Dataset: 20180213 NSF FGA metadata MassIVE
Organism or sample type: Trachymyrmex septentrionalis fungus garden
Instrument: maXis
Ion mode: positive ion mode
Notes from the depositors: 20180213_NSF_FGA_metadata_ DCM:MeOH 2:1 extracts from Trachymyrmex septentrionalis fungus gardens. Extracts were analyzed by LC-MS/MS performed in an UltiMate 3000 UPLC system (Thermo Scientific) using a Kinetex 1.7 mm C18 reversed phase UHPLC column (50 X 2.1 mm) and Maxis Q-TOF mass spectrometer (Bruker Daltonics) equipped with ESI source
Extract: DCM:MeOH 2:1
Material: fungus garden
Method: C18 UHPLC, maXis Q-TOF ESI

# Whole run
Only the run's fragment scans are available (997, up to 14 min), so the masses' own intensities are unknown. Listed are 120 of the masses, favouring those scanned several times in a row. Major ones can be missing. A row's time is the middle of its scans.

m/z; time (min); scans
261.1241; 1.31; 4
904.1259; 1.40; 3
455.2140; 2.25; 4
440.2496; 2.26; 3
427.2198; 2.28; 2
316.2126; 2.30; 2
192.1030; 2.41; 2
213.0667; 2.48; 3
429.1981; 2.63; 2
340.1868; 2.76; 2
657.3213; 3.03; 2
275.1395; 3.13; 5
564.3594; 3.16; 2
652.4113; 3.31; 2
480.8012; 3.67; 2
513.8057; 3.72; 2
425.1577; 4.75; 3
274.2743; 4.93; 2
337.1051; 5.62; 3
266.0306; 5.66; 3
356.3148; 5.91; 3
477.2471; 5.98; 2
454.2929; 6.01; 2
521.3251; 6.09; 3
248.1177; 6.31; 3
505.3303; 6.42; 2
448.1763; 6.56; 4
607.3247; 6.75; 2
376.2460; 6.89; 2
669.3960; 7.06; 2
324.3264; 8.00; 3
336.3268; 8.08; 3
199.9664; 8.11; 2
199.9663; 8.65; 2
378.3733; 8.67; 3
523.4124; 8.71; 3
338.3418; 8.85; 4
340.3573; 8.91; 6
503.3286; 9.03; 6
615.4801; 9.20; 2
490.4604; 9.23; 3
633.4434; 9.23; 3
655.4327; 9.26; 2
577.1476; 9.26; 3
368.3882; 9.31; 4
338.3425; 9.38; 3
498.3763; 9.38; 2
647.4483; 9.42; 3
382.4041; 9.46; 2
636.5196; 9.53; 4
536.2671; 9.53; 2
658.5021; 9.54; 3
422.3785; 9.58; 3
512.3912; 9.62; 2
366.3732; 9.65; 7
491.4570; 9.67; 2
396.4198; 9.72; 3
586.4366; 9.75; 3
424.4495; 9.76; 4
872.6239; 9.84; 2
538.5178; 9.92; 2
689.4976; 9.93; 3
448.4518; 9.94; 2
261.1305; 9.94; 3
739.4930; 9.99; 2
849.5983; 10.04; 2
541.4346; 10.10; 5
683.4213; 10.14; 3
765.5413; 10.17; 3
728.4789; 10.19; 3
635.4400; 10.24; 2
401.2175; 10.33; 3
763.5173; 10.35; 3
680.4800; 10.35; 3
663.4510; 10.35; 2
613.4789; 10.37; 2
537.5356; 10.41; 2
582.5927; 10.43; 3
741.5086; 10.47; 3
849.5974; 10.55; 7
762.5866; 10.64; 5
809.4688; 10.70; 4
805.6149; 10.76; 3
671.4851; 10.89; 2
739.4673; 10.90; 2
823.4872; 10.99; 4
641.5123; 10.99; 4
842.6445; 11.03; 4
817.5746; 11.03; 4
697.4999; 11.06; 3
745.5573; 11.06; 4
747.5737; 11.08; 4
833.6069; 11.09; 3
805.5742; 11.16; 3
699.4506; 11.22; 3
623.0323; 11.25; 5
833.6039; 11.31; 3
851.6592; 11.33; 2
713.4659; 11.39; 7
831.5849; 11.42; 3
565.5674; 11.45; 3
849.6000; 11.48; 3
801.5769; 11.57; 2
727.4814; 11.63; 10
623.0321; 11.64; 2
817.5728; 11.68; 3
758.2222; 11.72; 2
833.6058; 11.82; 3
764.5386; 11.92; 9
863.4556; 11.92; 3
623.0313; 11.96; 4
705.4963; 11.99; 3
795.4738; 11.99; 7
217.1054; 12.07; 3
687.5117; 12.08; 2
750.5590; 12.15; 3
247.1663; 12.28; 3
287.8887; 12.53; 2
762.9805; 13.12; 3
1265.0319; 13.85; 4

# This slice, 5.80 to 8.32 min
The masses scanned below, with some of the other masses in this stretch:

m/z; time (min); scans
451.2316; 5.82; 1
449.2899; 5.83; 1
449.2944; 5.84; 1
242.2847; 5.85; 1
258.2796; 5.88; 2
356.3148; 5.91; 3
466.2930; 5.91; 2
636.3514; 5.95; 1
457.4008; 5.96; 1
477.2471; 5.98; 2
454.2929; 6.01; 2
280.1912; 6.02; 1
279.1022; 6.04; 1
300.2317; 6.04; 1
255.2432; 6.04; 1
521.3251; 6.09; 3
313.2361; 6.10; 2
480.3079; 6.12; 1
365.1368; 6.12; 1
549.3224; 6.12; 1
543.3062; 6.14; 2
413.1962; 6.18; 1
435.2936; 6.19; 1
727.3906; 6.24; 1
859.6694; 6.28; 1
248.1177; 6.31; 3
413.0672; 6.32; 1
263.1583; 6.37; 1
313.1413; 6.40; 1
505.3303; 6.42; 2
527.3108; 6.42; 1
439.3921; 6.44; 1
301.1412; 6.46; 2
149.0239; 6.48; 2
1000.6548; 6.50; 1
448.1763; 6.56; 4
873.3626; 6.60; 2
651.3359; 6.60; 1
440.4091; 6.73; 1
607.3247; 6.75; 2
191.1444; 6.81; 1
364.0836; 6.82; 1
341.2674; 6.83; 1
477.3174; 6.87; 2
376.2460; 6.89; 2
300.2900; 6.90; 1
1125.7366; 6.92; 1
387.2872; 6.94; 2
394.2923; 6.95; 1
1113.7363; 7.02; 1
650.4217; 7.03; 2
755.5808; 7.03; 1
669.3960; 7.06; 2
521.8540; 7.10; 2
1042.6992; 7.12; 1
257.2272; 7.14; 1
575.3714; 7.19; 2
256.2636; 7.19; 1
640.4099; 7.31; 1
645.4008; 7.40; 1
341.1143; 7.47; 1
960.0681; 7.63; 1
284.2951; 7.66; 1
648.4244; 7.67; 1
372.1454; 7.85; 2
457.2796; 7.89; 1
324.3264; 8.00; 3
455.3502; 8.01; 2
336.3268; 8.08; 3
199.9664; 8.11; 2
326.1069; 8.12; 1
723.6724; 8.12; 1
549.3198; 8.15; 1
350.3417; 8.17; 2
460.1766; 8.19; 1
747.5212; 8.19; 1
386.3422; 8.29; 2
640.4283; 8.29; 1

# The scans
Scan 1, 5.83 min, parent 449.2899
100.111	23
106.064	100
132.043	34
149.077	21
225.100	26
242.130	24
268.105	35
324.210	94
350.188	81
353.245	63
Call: [M+H]+ of C27H36N4O2, probably O=C(Nc1ccc(Cc2ccc(NC(=O)NC3CCCCC3)cc2)cc1)NC1CCCCC1. Estimated probability 0.71.
Peak assignments:
  353.245: C24H33O2+ loss of C3H4N4
  350.188: C21H24N3O2+ from *C(=O)Nc1ccc(Cc2ccc(NC(=O)NC3CCCCC3)cc2)cc1
  225.100: C14H13N2O+
  106.064: C7H8N+
  100.111: C6H14N+ from *NC1CCCCC1
Structure candidates for C27H36N4O2 [M+H]+, most likely first:
  O=C(Nc1ccc(Cc2ccc(NC(=O)NC3CCCCC3)cc2)cc1)NC1CCCCC1 71%
  none of these 29%

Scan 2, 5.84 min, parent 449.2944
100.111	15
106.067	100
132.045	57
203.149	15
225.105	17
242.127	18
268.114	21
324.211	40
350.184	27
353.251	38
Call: Ion formula C27H37N4O2+; adduct and structure open. This scan alone may not settle the call.

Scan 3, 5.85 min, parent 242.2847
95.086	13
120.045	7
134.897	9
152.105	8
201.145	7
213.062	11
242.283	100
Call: Ion formula probably C16H36N+.

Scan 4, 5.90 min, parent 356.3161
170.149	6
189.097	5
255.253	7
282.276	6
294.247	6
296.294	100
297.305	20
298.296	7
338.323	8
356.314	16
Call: Ion formula probably C21H42NO3+. Estimated probability 0.86.
Peak assignments:
  356.314: precursor
  296.294: C19H38NO+ loss of C2H4O2
  282.276: C18H36NO+ loss of C3H6O2

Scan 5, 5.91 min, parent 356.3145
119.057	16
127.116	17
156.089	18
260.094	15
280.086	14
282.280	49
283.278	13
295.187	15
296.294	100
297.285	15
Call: Ion formula probably C21H42NO3+. Estimated probability 0.87.
Peak assignments:
  296.294: C19H38NO+ loss of C2H4O2
  282.280: C18H36NO+ loss of C3H6O2

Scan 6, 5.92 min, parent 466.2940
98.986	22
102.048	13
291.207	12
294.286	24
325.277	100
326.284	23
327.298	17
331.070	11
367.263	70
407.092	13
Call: Ion formula probably C22H45NO7P+.

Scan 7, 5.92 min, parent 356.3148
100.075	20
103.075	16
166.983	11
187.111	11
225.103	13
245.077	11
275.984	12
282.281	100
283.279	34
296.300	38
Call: Ion formula probably C21H42NO3+. Some main peaks are unassigned, so the spectrum may be mixed.

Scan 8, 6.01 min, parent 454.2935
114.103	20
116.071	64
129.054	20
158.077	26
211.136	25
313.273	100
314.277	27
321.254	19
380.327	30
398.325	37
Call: Fragments are those of a lysophosphatidylethanolamine. Mass fits LPE 16:0, C21H44NO7P, as [M+H]+.
Peak assignments:
  321.254: C17H38O3P+
  313.273: C19H37O3+
  129.054: C6H9O3+
  116.071: C5H10NO2+

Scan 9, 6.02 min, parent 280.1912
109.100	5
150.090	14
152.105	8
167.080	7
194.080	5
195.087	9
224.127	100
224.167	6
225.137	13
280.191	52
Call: Ion C16H26NO3+, likely [M+H]+ of C16H25NO3; structure open. Estimated probability 0.93.
Peak assignments:
  280.191: precursor
  224.127: C12H18NO3+ loss of C4H8
  194.080: C10H12NO3+ loss of C6H14
  152.105: C9H14NO+
  150.090: C9H12NO+
  109.100: C8H13+

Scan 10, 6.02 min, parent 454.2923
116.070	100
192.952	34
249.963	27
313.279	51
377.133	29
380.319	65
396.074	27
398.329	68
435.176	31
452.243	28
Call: Tentatively the lipid LPE 16:0 (C21H44NO7P, [M+H]+). Some main peaks are unassigned, so the spectrum may be mixed.

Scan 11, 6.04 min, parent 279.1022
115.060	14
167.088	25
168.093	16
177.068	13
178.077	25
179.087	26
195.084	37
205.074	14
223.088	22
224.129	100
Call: Ion formula probably C18H15O3+. This scan alone may not settle the call. Some main peaks are unassigned, so the spectrum may be mixed.

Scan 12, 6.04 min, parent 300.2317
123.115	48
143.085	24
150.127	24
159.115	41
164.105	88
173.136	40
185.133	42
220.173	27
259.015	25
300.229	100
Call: Ion formula probably C20H30NO+. Some main peaks are unassigned, so the spectrum may be mixed.

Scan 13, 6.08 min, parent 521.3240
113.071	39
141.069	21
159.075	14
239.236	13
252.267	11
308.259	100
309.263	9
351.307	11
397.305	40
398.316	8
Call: Fragments with one fitting formula: 113.071 C5H9N2O+.

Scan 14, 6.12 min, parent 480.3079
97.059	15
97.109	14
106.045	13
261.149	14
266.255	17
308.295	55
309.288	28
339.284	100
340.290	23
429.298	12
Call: Ion formula C23H47NO7P+; adduct and structure open. This scan alone may not settle the call.

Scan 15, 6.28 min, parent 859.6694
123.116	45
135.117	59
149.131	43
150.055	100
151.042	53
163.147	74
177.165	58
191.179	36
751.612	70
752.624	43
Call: Fragments with one fitting formula: 135.117 C10H15+, 123.116 C9H15+.

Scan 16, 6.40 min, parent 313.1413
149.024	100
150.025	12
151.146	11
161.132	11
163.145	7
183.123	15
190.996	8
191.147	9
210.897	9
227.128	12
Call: Tentatively Benzyl butyl phthalate, CCCCOC(=O)c1ccccc1C(=O)OCc1ccccc1 or a related isomer (C19H20O4, [M+H]+). Estimated probability 0.60.
Peak assignments:
  161.132: C12H17+
  149.024: C8H5O3+
Structure candidates for C19H20O4 [M+H]+, most likely first:
  Benzyl butyl phthalate, CCCCOC(=O)c1ccccc1C(=O)OCc1ccccc1 29%
  none of these 71%

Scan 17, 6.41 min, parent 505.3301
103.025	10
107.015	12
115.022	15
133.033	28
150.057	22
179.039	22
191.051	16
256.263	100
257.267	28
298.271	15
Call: Ion formula probably C25H49N2O6S+. Estimated probability 0.51.
Peak assignments:
  298.271: C18H36NO2+
  256.263: C16H34NO+
  191.051: C11H11OS+
  150.057: C5H12NO2S+
  115.022: C5H7OS+
  107.015: C3H7O2S+

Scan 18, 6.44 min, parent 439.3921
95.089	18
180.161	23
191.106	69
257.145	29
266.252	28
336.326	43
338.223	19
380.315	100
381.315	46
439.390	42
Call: Not annotated.

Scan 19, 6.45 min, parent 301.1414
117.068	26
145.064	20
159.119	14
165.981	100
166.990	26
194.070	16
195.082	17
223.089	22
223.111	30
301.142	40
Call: Ion formula probably C16H22NaO4+. Another ion of the same compound would help confirm this. Some main peaks are unassigned, so the spectrum may be mixed.

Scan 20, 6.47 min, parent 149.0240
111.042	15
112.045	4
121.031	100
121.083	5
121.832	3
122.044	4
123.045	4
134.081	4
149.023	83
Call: Ion formula C8H5O3+; adduct and structure open. This scan alone may not settle the call.

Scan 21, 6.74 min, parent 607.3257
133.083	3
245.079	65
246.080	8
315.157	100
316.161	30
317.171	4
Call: Ion formula C34H48NaO8+; adduct and structure open. Estimated probability 0.97.
Peak assignments:
  317.171: C17H26NaO4+

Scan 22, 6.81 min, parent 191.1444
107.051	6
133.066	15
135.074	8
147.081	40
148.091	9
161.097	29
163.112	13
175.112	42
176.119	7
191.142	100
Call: Ion formula probably C13H19O+. This scan alone may not settle the call. Estimated probability 0.77.
Peak assignments:
  191.142: precursor
  175.112: C12H15O+ loss of CH4
  163.112: C11H15O+ loss of C2H4
  147.081: C10H11O+ loss of C3H8

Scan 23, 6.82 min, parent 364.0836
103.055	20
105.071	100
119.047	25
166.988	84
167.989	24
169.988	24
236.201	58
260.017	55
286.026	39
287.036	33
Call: Fragments with one fitting formula: 105.071 C8H9+.

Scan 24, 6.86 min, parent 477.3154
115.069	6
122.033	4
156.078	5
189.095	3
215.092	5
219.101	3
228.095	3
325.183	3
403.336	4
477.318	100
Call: No confident match or formula.

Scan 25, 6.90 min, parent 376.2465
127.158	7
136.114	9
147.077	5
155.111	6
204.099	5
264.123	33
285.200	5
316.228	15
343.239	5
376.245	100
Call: Ion formula probably C22H34NO4+. This scan alone may not settle the call.

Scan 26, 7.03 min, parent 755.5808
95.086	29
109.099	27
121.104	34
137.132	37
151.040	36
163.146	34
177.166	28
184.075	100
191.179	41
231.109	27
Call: Fragments with one fitting formula: 95.086 C7H11+.

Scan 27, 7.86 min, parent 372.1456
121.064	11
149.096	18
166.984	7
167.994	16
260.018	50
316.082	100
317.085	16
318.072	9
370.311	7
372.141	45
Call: Ion C21H26NOS2+, likely [M+H]+ of C21H25NOS2; structure open. Estimated probability 0.92. Likely class: Benzothiazoles.
Peak assignments:
  372.141: precursor
  316.082: C17H18NOS2+ loss of C4H8
  260.018: C13H10NOS2+
  167.994: C7H6NS2+
  149.096: C10H13O+
  121.064: C8H9O+
Structure candidates for C21H25NOS2 [M+H]+, most likely first:
  CC(C)(C)c1cc(Sc2nc3ccccc3s2)cc(C(C)(C)C)c1O (in silico) 10%
  CC(C)(C)c1cc(Sc2nc3ccccc3s2)c(O)c(C(C)(C)C)c1 (in silico) 6%
  none of these 84%

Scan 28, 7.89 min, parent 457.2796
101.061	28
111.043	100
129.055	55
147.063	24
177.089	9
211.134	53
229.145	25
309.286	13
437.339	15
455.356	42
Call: Ion formula probably C24H41O8+. Estimated probability 0.58.
Peak assignments:
  229.145: C12H21O4+
  211.134: C12H19O3+
  177.089: C11H13O2+
  129.055: C6H9O3+
  111.043: C6H7O2+

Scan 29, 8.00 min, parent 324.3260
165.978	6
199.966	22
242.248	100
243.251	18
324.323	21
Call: Ion C21H42NO+, likely [M+H]+ of C21H41NO; structure open. This scan alone may not settle the call. Estimated probability 0.89.
Peak assignments:
  324.323: precursor
  242.248: C15H32NO+ loss of C6H10

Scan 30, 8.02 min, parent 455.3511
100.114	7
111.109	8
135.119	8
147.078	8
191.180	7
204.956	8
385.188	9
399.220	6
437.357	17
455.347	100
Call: Ion formula probably C30H47O3+.

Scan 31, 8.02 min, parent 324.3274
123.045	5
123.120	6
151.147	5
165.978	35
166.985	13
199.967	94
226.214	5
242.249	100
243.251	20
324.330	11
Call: Ion C21H42NO+, likely [M+H]+ of C21H41NO; structure open. Some main peaks are unassigned, so the spectrum may be mixed.

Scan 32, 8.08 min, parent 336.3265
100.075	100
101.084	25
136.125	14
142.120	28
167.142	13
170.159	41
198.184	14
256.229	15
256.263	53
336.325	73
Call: Tentatively the lipid FA 22:2 amide (C22H41NO, [M+H]+). This scan alone may not settle the call. Estimated probability 0.60.
Peak assignments:
  336.325: precursor
  256.263: C16H34NO+ loss of C6H8
  198.184: C12H24NO+
  167.142: C11H19O+
  100.075: C5H10NO+

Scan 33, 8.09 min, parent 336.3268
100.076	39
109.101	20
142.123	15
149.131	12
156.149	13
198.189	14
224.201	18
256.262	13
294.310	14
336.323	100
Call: Ion formula probably C22H42NO+. This scan alone may not settle the call.

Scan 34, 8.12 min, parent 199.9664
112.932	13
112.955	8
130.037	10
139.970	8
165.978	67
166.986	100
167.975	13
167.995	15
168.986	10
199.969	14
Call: Ion formula probably C7H6NS3+. The call may need more than this one scan. Estimated probability 0.66.
Peak assignments:
  165.978: C7H4NS2+ loss of H2S
Structure candidates for C7H5NS3 [M+H]+, most likely first:
  2-(disulfanyl)-1,3-benzothiazole, SSc1nc2ccccc2s1 24%
  none of these 76%

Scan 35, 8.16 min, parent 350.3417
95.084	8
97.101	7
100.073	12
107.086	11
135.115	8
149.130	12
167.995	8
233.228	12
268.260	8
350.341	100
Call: Fragments with one fitting formula: 107.086 C8H11+, 97.101 C7H13+.

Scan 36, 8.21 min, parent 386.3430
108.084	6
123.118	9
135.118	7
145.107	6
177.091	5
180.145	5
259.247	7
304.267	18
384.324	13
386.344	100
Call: Ion formula probably C26H44NO+. This scan alone may not settle the call.

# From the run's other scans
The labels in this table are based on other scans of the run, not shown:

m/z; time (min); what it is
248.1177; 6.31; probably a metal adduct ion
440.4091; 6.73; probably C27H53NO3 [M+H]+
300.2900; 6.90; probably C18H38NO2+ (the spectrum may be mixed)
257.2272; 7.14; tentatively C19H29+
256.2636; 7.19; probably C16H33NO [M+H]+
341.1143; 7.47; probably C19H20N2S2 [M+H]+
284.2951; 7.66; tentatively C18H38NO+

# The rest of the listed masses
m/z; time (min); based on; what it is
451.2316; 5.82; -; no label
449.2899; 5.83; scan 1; likely O=C(Nc1ccc(Cc2ccc(NC(=O)NC3CCCCC3)cc2)cc1)NC1CCCCC1, C27H36N4O2 [M+H]+, usually a lab contaminant
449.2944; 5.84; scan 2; probably C27H37N4O2+
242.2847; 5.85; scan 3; tentatively C16H36N+
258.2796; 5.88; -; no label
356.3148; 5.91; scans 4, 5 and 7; tentatively C21H42NO3+
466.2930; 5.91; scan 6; tentatively C22H45NO7P+
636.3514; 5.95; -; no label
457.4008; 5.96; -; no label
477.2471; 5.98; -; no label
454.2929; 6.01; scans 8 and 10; LPE 16:0, C21H44NO7P [M+H]+
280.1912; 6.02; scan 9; probably C16H25NO3 [M+H]+
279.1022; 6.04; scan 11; tentatively C18H15O3+ (the spectrum may be mixed)
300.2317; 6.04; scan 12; tentatively C20H30NO+ (the spectrum may be mixed)
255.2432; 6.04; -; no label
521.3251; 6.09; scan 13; no label
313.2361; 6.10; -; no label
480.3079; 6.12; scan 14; probably C23H47NO7P+
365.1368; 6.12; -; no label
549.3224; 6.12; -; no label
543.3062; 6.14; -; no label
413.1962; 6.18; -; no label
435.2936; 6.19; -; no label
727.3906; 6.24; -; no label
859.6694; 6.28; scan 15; no label
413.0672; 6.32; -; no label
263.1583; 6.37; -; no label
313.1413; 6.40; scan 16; tentatively Benzyl butyl phthalate or an isomer, C19H20O4 [M+H]+, usually a lab contaminant
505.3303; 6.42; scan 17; tentatively C25H49N2O6S+
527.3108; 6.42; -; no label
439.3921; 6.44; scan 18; no label
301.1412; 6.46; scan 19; tentatively C16H22NaO4+ (the spectrum may be mixed)
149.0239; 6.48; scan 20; probably C8H5O3+
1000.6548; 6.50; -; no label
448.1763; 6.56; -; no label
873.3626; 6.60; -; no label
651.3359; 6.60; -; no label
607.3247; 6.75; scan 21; C34H48NaO8+
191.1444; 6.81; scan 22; tentatively C13H19O+
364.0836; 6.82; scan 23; no label
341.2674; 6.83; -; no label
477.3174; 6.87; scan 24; no label
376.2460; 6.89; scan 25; tentatively C22H34NO4+
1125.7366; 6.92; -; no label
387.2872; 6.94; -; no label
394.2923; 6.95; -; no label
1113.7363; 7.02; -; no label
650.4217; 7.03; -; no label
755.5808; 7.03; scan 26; no label
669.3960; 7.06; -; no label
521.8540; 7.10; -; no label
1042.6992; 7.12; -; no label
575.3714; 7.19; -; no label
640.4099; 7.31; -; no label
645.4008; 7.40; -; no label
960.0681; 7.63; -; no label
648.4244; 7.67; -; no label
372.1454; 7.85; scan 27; probably C21H25NOS2 [M+H]+
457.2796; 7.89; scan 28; tentatively C24H41O8+
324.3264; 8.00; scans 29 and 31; probably C21H41NO [M+H]+
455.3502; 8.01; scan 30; tentatively C30H47O3+
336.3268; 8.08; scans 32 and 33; tentatively FA 22:2 amide, C22H41NO [M+H]+, usually a lab contaminant
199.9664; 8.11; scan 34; tentatively C7H6NS3+
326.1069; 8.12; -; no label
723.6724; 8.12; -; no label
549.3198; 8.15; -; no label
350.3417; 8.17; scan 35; no label
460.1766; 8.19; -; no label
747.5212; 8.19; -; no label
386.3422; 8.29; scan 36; tentatively C26H44NO+
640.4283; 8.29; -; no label